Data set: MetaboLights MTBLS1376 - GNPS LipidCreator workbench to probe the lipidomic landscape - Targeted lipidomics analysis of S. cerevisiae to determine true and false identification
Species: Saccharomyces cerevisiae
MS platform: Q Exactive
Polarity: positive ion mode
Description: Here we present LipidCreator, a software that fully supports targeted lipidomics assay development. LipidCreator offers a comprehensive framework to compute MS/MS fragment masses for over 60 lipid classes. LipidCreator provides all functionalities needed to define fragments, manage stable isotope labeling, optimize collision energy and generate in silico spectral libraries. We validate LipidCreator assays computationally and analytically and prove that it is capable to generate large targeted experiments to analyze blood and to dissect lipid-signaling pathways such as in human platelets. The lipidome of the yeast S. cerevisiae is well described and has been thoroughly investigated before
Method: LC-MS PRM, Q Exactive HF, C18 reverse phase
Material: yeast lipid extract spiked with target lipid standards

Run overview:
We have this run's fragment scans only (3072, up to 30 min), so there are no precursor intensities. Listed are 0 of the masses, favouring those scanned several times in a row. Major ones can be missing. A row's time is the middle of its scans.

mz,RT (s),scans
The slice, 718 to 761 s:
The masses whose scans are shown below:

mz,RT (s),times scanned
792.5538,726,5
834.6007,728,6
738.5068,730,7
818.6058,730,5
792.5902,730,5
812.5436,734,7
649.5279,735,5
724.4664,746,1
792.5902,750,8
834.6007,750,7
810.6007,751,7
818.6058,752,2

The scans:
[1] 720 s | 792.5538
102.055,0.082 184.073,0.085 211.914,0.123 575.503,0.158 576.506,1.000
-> Tentative composition C45H79NO8P+.

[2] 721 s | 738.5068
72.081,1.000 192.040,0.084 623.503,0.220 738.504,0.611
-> A weak lead: PE 36:5, C41H72NO8P, [M+H]+.
Peak assignments:
- 738.504: C41H73NO8P+ (precursor)
- 623.503: C37H70NO4P+•
- 72.081: C4H10N+

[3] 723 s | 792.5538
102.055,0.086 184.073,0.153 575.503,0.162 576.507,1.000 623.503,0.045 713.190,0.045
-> Tentative composition C45H79NO8P+.

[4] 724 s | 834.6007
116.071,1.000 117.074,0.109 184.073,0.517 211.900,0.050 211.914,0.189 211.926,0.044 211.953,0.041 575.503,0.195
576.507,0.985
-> [M+H]+ of PC 40:6, C48H84NO8P (rule-based lipid annotation). Sum composition; the individual chains are not resolved.
Peak assignments:
- 575.503: C37H67O4+
- 116.071: C5H10NO2+

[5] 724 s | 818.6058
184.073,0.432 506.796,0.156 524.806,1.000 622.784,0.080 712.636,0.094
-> Tentative composition C48H85NO7P+. This scan alone may not settle the call. Some main peaks are unassigned, so the spectrum may be mixed.

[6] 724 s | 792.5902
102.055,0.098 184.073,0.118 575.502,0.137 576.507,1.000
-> Tentative composition C46H83NO7P+.

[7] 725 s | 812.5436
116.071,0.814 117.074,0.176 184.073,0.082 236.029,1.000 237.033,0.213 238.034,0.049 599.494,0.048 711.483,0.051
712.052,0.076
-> A weak lead: PS 38:4, C44H78NO10P, [M+H]+. This scan alone may not settle the call.
Peak assignments:
- 116.071: C5H10NO2+

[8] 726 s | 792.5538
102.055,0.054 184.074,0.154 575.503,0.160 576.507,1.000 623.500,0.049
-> Tentative composition C45H79NO8P+.

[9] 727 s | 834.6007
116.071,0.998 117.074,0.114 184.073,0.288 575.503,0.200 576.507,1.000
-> The ion is C48H85NO8P+. Likely class: Glycerophospholipids.
Peak assignments:
- 575.503: C37H67O4+
- 116.071: C5H10NO2+

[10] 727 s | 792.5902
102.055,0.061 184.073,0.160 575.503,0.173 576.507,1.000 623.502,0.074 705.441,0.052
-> Tentative composition C46H83NO7P+. This scan alone may not settle the call.

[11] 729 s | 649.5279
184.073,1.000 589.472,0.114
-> [M+H]+ of SM 30:0;O2, C35H73N2O6P (rule-based lipid annotation).
Peak assignments:
- 589.472: C32H66N2O5P+

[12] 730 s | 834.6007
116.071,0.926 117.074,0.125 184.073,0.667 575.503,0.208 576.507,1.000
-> Fragments are those of a phosphatidylcholine. Mass fits PC 40:6, C48H84NO8P, as [M+H]+. Sum composition; the individual chains are not resolved.
Peak assignments:
- 575.503: C37H67O4+
- 116.071: C5H10NO2+

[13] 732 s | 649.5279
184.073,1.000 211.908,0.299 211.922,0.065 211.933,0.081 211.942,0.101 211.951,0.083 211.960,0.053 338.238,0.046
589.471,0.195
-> sphingomyelin; SM 30:0;O2; C35H73N2O6P; [M+H]+.
Peak assignments:
- 589.471: C32H66N2O5P+

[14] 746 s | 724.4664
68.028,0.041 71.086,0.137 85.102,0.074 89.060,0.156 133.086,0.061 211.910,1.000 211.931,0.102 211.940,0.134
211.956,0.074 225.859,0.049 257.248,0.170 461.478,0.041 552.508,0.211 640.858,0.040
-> Low-mass fragments fit 133.086 C6H13O3+, 89.060 C4H9O2+, 85.102 C6H13+. Possible markers: 89.060 (polyethylene glycol unit).

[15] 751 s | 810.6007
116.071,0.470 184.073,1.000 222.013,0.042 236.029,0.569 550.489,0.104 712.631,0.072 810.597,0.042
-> Lipid: PC 38:4 (C46H84NO8P, [M+H]+). Only the total of carbons and double bonds is known.
Peak assignments:
- 810.597: C46H85NO8P+ (precursor)
- 116.071: C5H10NO2+

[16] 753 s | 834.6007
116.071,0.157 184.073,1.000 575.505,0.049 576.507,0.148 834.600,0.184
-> Level 3: PC 40:6 | C48H84NO8P | [M+H]+. Sum composition; the individual chains are not resolved.
Peak assignments:
- 834.600: C48H85NO8P+ (precursor)
- 575.505: C37H67O4+
- 116.071: C5H10NO2+

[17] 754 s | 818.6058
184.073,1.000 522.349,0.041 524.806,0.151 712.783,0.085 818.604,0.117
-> [M+H]+ of PC O-40:7, C48H84NO7P (rule-based lipid annotation).

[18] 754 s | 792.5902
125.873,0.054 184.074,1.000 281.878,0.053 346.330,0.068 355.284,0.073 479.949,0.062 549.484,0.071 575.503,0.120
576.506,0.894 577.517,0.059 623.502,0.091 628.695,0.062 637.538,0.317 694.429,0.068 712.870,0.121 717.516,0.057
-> ether phosphatidylcholine; PC O-38:6; C46H82NO7P; [M+H]+.
Peak assignments:
- 575.503: C37H67O4+
- 355.284: C21H39O4+

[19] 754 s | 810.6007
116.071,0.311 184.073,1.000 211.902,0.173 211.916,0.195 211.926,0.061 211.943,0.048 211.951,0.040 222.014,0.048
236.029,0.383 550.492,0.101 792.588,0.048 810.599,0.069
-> PC 38:4, C46H84NO8P, [M+H]+; phosphatidylcholine by its class-specific fragments. Only the total of carbons and double bonds is known.
Peak assignments:
- 810.599: C46H85NO8P+ (precursor)
- 116.071: C5H10NO2+

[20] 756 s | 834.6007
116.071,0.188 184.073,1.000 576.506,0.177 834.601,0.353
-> Level 3: PC 40:6 | C48H84NO8P | [M+H]+.
Peak assignments:
- 834.601: C48H85NO8P+ (precursor)
- 116.071: C5H10NO2+

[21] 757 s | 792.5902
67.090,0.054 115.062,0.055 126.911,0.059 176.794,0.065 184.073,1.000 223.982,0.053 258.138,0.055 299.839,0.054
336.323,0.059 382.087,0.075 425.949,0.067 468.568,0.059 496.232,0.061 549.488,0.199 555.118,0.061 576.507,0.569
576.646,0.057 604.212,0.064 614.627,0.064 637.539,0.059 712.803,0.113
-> ether phosphatidylcholine; PC O-38:6; C46H82NO7P; [M+H]+.
Peak assignments:
- 549.488: C35H65O4+

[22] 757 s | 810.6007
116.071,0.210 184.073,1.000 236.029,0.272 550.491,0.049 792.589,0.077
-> Lipid: PC 38:4 (C46H84NO8P, [M+H]+). Sum composition; the individual chains are not resolved.
Peak assignments:
- 792.589: C46H83NO7P+
- 116.071: C5H10NO2+

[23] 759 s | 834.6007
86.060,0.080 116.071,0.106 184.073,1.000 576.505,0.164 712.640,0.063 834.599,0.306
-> Level 3: PC 40:6 | C48H84NO8P | [M+H]+. Only the total of carbons and double bonds is known.
Peak assignments:
- 834.599: C48H85NO8P+ (precursor)
- 116.071: C5H10NO2+
- 86.060: C4H8NO+

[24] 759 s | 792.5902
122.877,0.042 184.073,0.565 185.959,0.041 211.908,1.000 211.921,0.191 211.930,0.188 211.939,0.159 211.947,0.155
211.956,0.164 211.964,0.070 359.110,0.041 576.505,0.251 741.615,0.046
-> ether phosphatidylcholine; PC O-38:6; C46H82NO7P; [M+H]+. Sum composition; the individual chains are not resolved.

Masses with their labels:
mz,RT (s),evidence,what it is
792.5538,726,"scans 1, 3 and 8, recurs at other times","tentatively C45H79NO8P+ (perhaps background, or a peak's tail)"
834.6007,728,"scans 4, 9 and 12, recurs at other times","PC 40:6, C48H84NO8P [M+H]+ (perhaps background, or a peak's tail)"
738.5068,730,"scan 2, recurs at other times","tentatively PE 36:5, C41H72NO8P [M+H]+ (perhaps background, or a peak's tail)"
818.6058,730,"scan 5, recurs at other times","tentatively C48H85NO7P+ (the spectrum may be mixed) (perhaps background, or a peak's tail)"
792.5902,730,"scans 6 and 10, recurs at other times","tentatively C46H83NO7P+ (perhaps background, or a peak's tail)"
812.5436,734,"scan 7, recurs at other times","tentatively PS 38:4, C44H78NO10P [M+H]+ (perhaps background, or a peak's tail)"
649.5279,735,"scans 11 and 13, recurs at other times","SM 30:0;O2, C35H73N2O6P [M+H]+ (perhaps background, or a peak's tail)"
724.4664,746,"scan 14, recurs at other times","unlabelled (perhaps background, or a peak's tail)"
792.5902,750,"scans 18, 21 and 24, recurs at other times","PC O-38:6, C46H82NO7P [M+H]+ (perhaps background, or a peak's tail)"
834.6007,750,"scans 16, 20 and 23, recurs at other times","PC 40:6, C48H84NO8P [M+H]+ (perhaps background, or a peak's tail)"
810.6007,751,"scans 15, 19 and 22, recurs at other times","PC 38:4, C46H84NO8P [M+H]+ (perhaps background, or a peak's tail)"
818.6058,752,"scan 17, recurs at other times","PC O-40:7, C48H84NO7P [M+H]+ (perhaps background, or a peak's tail)"